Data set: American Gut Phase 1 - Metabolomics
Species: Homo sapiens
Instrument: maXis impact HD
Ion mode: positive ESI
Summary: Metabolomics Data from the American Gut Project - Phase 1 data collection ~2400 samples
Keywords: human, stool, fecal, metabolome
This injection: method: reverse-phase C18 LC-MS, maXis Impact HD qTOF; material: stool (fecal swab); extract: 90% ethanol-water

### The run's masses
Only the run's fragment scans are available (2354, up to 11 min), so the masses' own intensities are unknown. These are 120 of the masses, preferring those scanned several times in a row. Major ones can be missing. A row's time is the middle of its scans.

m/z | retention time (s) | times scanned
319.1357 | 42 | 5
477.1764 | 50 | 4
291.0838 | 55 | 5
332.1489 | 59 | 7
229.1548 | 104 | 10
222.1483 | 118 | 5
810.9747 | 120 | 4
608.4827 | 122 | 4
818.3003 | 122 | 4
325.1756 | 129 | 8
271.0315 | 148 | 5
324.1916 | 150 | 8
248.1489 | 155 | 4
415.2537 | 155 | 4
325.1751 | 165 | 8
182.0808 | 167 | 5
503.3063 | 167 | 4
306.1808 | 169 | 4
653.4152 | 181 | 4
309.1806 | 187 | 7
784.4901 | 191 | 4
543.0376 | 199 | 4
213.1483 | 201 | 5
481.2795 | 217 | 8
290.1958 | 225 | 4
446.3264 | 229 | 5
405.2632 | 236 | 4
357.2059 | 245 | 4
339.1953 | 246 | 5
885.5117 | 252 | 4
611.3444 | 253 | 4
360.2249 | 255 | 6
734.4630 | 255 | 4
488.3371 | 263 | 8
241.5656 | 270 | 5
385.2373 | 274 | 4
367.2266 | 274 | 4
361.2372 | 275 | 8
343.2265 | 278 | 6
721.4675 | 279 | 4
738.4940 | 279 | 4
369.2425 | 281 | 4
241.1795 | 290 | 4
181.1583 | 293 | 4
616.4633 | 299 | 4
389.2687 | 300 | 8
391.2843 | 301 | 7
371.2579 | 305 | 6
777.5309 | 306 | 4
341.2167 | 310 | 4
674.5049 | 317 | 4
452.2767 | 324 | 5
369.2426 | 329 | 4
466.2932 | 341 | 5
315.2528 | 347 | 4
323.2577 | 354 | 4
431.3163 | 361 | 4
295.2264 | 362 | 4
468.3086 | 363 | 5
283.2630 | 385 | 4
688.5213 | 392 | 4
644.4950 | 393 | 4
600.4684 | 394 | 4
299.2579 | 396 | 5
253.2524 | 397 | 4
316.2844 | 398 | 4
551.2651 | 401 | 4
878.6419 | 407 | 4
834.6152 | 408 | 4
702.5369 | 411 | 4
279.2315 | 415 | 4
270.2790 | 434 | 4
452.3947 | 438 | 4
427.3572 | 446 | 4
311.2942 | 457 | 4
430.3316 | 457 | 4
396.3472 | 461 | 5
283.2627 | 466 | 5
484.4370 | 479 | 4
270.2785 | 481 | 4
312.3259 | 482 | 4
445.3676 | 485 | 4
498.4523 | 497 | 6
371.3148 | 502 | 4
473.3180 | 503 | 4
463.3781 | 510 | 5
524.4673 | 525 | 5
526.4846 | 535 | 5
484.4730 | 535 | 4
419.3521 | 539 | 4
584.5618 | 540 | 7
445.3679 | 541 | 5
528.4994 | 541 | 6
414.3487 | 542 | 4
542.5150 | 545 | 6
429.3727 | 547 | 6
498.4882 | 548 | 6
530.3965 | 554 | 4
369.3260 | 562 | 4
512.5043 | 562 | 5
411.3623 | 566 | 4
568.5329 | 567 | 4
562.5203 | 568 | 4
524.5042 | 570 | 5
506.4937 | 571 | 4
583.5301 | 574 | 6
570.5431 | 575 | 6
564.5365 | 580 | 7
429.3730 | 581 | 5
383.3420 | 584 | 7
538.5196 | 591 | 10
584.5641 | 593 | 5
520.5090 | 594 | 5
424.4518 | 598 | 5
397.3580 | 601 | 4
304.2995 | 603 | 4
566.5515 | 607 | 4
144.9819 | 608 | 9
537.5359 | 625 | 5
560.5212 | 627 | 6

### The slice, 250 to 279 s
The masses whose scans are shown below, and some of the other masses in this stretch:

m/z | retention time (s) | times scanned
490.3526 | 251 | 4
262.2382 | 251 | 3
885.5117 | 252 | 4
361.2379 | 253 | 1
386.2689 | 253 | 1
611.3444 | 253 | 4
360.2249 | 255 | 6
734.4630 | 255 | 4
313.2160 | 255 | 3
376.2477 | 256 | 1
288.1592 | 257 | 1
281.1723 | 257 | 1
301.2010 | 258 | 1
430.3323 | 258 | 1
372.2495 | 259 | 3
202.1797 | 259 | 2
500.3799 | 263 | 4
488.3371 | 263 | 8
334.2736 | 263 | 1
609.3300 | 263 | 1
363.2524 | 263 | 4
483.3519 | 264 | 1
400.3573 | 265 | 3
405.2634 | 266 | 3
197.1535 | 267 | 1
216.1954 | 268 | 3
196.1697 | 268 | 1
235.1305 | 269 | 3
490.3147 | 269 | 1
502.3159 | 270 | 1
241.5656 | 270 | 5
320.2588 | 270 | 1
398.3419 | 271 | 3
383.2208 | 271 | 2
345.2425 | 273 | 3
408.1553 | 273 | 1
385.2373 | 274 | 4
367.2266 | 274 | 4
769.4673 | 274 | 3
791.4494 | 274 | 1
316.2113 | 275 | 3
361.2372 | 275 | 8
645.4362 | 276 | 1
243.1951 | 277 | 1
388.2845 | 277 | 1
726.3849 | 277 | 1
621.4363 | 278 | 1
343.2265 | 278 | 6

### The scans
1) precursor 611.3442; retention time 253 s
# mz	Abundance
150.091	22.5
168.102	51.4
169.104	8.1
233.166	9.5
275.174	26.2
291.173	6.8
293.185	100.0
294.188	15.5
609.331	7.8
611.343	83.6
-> C33H47N4O7+; most likely C33H46N4O7 as [M+H]+. No structure assigned.
Assigned peaks:
611.343 = precursor
293.185 = C16H25N2O3+
275.174 = C16H23N2O2+
168.102 = C9H14NO2+
150.091 = C9H12NO+

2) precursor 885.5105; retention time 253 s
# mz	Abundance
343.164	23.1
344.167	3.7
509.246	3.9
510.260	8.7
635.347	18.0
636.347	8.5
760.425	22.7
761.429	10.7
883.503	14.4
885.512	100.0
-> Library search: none. No confident formula.

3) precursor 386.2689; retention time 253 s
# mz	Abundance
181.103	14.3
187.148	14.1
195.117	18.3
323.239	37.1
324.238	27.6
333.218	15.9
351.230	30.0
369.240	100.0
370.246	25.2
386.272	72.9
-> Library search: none. No confident formula.

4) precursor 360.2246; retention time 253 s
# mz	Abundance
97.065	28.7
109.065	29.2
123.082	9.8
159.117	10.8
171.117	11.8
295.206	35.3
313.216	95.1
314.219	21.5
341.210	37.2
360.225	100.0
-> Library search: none. No confident formula. By mass alone: 159.117 C12H15+, 109.065 C7H9O+, 97.065 C6H9O+.

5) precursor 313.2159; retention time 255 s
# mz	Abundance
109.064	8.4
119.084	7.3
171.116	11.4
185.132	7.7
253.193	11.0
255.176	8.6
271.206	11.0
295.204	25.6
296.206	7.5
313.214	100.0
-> Ion formula C21H29O2+; adduct and structure open.

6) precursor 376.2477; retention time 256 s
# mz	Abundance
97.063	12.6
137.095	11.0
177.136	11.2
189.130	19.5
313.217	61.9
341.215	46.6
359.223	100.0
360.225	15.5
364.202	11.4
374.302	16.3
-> Ion formula C22H34NO4+; adduct and structure open.

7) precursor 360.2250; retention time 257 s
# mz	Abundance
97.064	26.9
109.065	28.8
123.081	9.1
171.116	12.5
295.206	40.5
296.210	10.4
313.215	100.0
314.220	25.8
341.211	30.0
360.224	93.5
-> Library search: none. No confident formula. By mass alone: 123.081 C8H11O+, 109.065 C7H9O+, 97.064 C6H9O+.

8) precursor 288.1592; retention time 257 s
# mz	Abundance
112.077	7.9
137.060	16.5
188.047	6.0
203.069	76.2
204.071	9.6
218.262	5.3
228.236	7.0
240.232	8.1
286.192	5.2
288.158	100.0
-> Ion formula C17H22NO3+; adduct and structure open.

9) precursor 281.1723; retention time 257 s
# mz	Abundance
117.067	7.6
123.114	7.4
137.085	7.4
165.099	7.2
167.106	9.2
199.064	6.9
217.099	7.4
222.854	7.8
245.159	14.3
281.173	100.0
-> Tentative composition C14H26NaO4+. Another ion of the same compound would help confirm this.

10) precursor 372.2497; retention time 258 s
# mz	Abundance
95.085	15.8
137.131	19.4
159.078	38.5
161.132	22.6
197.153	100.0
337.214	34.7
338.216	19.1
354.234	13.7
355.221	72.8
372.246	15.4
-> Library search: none. No confident formula. By mass alone: 161.132 C12H17+, 95.085 C7H11+.

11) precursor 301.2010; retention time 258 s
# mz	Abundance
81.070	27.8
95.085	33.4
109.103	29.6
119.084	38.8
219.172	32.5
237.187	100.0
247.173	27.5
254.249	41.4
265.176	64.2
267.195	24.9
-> Tentative composition C16H29O5+.

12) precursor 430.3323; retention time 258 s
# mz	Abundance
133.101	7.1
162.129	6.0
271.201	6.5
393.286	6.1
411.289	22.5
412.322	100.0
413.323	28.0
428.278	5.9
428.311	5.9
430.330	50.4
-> Tentative composition C27H44NO3+.
Assigned peaks:
430.330 = precursor
412.322 = C27H42NO2+
133.101 = C10H13+

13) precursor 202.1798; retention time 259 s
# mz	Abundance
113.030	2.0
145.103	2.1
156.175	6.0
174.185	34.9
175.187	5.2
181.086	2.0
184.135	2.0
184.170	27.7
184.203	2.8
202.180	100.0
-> Ion formula C11H24NO2+; adduct and structure open. This scan alone may not settle the call.
Candidates for C11H23NO2 [M+H]+, with the chance of each:
11-aminoundecanoicacid, NCCCCCCCCCCC(=O)O (16%)
something else (84%)
Assigned peaks:
202.180 = precursor
184.170 = C11H22NO+
174.185 = C10H24NO+
156.175 = C10H22N+

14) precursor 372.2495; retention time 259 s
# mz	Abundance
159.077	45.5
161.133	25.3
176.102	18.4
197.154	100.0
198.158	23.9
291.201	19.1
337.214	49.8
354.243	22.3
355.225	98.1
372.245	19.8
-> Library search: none. Formula candidates: C21H35NNaO3+, score 0.11. Mass differences fit H2O + NH3 to 337.214. By mass alone: 161.133 C12H17+.

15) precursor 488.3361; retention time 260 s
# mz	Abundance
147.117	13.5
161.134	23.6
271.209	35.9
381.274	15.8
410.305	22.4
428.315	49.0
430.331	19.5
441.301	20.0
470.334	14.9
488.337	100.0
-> Ion formula C29H46NO5+; adduct and structure open.

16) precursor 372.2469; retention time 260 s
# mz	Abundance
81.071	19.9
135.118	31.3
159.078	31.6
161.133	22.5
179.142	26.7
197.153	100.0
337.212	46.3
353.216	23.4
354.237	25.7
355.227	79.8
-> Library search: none. No confident formula. Mass differences fit H2O to 354.237. By mass alone: 161.133 C12H17+.

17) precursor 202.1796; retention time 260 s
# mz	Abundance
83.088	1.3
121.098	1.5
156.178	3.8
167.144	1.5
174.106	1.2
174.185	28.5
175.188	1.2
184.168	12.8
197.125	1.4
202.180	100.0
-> C11H24NO2+; most likely C11H23NO2 as [M+H]+. No structure assigned. This scan alone may not settle the call.
Assigned peaks:
202.180 = precursor
174.185 = C10H24NO+
167.144 = C11H19O+

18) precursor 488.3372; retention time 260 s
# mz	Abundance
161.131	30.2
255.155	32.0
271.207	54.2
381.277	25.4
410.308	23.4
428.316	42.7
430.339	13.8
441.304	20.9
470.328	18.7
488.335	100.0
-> Tentative composition C29H46NO5+.

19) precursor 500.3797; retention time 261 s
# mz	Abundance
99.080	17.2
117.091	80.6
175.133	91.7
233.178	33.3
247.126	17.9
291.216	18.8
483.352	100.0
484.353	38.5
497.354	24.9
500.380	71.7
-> Ion formula C24H54NO9+; adduct and structure open. Likely class: Organooxygen compounds. This scan alone may not settle the call.
Assigned peaks:
500.380 = precursor
483.352 = C24H51O9+
233.178 = C15H23NO+•
175.133 = C9H19O3+
117.091 = C6H13O2+
99.080 = C6H11O+

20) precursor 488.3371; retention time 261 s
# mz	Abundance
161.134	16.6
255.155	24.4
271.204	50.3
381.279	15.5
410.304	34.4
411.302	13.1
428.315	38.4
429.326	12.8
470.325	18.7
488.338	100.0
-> C29H46NO5+; most likely C29H45NO5 as [M+H]+. No structure assigned.

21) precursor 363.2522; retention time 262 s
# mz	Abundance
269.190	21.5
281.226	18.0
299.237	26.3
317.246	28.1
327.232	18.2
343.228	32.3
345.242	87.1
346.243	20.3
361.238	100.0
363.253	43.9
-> Ion formula C22H35O4+; adduct and structure open.
Assigned peaks:
363.253 = precursor
345.242 = C22H33O3+
327.232 = C22H31O2+
317.246 = C21H33O2+
299.237 = C21H31O+
281.226 = C21H29+
269.190 = C19H25O+

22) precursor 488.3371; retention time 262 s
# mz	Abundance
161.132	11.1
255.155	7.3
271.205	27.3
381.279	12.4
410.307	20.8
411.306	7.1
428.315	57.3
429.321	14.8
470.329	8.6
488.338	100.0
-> C29H46NO5+; most likely C29H45NO5 as [M+H]+. No structure assigned. Likely class: Steroids and steroid derivatives.
Assigned peaks:
488.338 = precursor
428.315 = C27H42NO3+
410.307 = C27H40NO2+
381.279 = C26H37O2+
271.205 = C19H27O+
161.132 = C12H17+

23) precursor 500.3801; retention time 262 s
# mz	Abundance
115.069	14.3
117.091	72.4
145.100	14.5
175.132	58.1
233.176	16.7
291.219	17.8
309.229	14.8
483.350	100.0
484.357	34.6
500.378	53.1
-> Likely PPG (8), CC(O)COC(C)COC(C)COC(C)COC(C)COC(C)COC(C)COC(C)CO or a close isomer (C24H50O9, [M+NH4]+). Likely class: Organooxygen compounds. This scan alone may not settle the call.
Candidates for C24H50O9 [M+NH4]+, with the chance of each:
PPG (8), CC(O)COC(C)COC(C)COC(C)COC(C)COC(C)COC(C)COC(C)CO (41%)
CC(O)COC(C)COC(C)COC(C)COCC(C)OCC(C)OCC(C)OCC(C)O (7%)
OCCCOCCCOCCCOCCCOCCCOCCCOCCCOCCCO (3%)
something else (49%)
Assigned peaks:
500.378 = precursor
483.350 = C24H51O9+
233.176 = C15H23NO+•
145.100 = C11H13+
117.091 = C6H13O2+

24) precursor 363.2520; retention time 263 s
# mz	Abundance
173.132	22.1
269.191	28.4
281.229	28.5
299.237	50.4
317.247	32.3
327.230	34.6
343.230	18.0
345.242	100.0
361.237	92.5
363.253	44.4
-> Ion formula C22H35O4+; adduct and structure open. This scan alone may not settle the call.
Assigned peaks:
363.253 = precursor
345.242 = C22H33O3+
327.230 = C22H31O2+
317.247 = C21H33O2+
299.237 = C21H31O+
173.132 = C13H17+

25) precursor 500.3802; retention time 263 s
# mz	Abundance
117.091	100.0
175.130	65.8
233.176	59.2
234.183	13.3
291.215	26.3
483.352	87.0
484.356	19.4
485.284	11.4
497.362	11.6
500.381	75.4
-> Ion formula C24H54NO9+; adduct and structure open. Likely class: Organooxygen compounds.
Assigned peaks:
500.381 = precursor
483.352 = C24H51O9+
233.176 = C15H23NO+•
117.091 = C6H13O2+

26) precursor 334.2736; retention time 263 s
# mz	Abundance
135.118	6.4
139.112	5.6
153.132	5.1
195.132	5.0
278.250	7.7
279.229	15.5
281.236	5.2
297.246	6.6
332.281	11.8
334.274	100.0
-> Tentative composition C21H36NO2+.

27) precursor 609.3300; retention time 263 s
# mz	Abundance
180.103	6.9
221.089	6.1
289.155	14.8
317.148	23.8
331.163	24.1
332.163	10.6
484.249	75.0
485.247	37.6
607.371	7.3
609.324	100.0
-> Tentative composition C33H45N4O7+. This scan alone may not settle the call.
Assigned peaks:
609.324 = precursor
484.249 = C31H34NO4+
332.163 = C22H22NO2+
331.163 = C15H25NO7+•
317.148 = C17H21N2O4+
289.155 = C16H21N2O3+

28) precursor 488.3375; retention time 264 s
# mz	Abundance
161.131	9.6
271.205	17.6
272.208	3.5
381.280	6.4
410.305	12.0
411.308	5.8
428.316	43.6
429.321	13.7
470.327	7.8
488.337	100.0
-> C29H46NO5+; most likely C29H45NO5 as [M+H]+. No structure assigned. Likely class: Steroids and steroid derivatives.
Assigned peaks:
488.337 = precursor
470.327 = C29H44NO4+
428.316 = C27H42NO3+
410.305 = C27H40NO2+
381.280 = C26H37O2+
271.205 = C19H27O+
161.131 = C12H17+

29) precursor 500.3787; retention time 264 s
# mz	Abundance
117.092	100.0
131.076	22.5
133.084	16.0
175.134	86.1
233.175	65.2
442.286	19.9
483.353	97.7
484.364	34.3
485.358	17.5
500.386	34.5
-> Likely PPG (8), CC(O)COC(C)COC(C)COC(C)COC(C)COC(C)COC(C)COC(C)CO or a close isomer (C24H50O9, [M+NH4]+).

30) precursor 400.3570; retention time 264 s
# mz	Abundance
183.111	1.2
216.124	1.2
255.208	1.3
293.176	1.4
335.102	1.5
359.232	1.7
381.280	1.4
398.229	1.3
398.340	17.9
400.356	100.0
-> Ion formula C27H46NO+; adduct and structure open. This scan alone may not settle the call.

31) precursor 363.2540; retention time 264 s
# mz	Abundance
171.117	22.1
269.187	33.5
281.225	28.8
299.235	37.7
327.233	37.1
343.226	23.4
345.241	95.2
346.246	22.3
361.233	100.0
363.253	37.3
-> Tentative composition C22H35O4+. This scan alone may not settle the call.

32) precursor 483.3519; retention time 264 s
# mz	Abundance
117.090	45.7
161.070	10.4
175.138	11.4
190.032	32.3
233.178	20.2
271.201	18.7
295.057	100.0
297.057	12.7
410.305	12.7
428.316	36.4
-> Appears at about the same time as scan 23, and together they fit one molecule, C24H50O9, as [M+NH4]+ there and [M+H]+ here. The ion is then C24H51O9+.

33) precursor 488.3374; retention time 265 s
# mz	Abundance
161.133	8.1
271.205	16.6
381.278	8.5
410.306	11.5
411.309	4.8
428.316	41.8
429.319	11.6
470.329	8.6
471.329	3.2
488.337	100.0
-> C29H46NO5+; most likely C29H45NO5 as [M+H]+. No structure assigned. Likely class: Steroids and steroid derivatives.
Assigned peaks:
488.337 = precursor
428.316 = C27H42NO3+
410.306 = C27H40NO2+
381.278 = C26H37O2+
271.205 = C19H27O+
161.133 = C12H17+

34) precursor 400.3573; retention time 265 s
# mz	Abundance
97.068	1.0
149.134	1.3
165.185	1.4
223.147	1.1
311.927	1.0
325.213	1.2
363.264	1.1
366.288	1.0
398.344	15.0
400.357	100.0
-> Ion formula C27H46NO+; adduct and structure open. This scan alone may not settle the call.

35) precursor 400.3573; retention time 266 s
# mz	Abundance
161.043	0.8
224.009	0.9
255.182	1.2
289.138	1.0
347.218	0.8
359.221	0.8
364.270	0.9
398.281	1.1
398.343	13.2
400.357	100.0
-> Ion formula C27H46NO+; adduct and structure open. This scan alone may not settle the call.

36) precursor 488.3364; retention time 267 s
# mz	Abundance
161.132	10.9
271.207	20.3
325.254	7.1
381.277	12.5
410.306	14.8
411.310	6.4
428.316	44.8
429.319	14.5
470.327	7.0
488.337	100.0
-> C29H46NO5+; most likely C29H45NO5 as [M+H]+. No structure assigned. Likely class: Steroids and steroid derivatives.
Assigned peaks:
488.337 = precursor
470.327 = C29H44NO4+
428.316 = C27H42NO3+
410.306 = C27H40NO2+
381.277 = C26H37O2+
271.207 = C19H27O+
161.132 = C12H17+

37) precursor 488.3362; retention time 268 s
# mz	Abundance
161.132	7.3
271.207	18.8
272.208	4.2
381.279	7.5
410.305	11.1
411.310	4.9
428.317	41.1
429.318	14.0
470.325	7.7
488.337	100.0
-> C29H46NO5+; most likely C29H45NO5 as [M+H]+. No structure assigned. Likely class: Steroids and steroid derivatives.
Assigned peaks:
488.337 = precursor
470.325 = C29H44NO4+
428.317 = C27H42NO3+
410.305 = C27H40NO2+
381.279 = C26H37O2+
161.132 = C12H17+

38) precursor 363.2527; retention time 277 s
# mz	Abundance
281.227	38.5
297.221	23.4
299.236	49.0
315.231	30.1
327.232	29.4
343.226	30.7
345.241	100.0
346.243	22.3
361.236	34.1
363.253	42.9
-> Ion formula C22H35O4+; adduct and structure open.
Assigned peaks:
363.253 = precursor
345.241 = C22H33O3+
327.232 = C22H31O2+
315.231 = C21H31O2+
299.236 = C21H31O+
297.221 = C21H29O+
281.227 = C21H29+

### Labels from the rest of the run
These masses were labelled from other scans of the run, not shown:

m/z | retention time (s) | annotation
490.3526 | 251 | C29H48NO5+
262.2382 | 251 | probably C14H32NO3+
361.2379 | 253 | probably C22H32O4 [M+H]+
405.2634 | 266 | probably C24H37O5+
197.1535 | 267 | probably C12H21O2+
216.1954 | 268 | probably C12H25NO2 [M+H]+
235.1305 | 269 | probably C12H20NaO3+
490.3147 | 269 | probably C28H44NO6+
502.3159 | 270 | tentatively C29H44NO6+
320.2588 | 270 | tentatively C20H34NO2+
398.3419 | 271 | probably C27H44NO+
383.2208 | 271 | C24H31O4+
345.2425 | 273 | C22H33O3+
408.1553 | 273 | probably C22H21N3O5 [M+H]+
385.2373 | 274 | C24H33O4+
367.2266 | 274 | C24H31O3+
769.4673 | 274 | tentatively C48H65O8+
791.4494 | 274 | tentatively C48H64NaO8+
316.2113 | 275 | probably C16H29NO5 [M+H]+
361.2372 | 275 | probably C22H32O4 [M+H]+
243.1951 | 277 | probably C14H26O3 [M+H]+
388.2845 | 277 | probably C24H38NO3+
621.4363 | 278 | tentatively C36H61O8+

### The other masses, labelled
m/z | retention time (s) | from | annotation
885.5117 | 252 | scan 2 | no label
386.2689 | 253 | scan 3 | no label
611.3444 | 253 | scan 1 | probably C33H46N4O7 [M+H]+
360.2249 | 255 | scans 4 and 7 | no label
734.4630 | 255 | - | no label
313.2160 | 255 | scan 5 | probably C21H29O2+
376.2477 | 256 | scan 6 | probably C22H34NO4+
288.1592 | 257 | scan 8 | probably C17H22NO3+
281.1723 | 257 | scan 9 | tentatively C14H26NaO4+
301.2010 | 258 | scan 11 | tentatively C16H29O5+
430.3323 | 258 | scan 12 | tentatively C27H44NO3+
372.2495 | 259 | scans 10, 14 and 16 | no label
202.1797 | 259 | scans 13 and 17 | probably C11H23NO2 [M+H]+
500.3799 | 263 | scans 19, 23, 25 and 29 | likely PPG (8) or an isomer, C24H50O9 [M+NH4]+, usually a lab contaminant
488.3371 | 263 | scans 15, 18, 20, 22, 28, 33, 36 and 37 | probably C29H45NO5 [M+H]+
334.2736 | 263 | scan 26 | tentatively C21H36NO2+
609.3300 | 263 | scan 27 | tentatively C33H45N4O7+
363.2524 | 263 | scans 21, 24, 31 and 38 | C22H35O4+
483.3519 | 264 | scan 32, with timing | probably [M+H]+ of the molecule that gives 500.3799 (likely PPG (8) or an isomer), usually a lab contaminant
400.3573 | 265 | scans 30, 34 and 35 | probably C27H46NO+
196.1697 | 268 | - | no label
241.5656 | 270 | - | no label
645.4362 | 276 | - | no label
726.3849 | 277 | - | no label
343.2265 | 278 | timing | probably [M+H-H2O]+ of the molecule that gives 361.2372 (C22H32O4)

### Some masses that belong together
- At 263 s, 2 masses probably come from one molecule, likely PPG (8) or an isomer (C24H50O9), usually a lab contaminant: 500.3799 [M+NH4]+ and 483.3519 [M+H]+.
- At 275 s, 2 masses probably come from one molecule, C22H32O4: 361.2372 [M+H]+ and 343.2265 [M+H-H2O]+.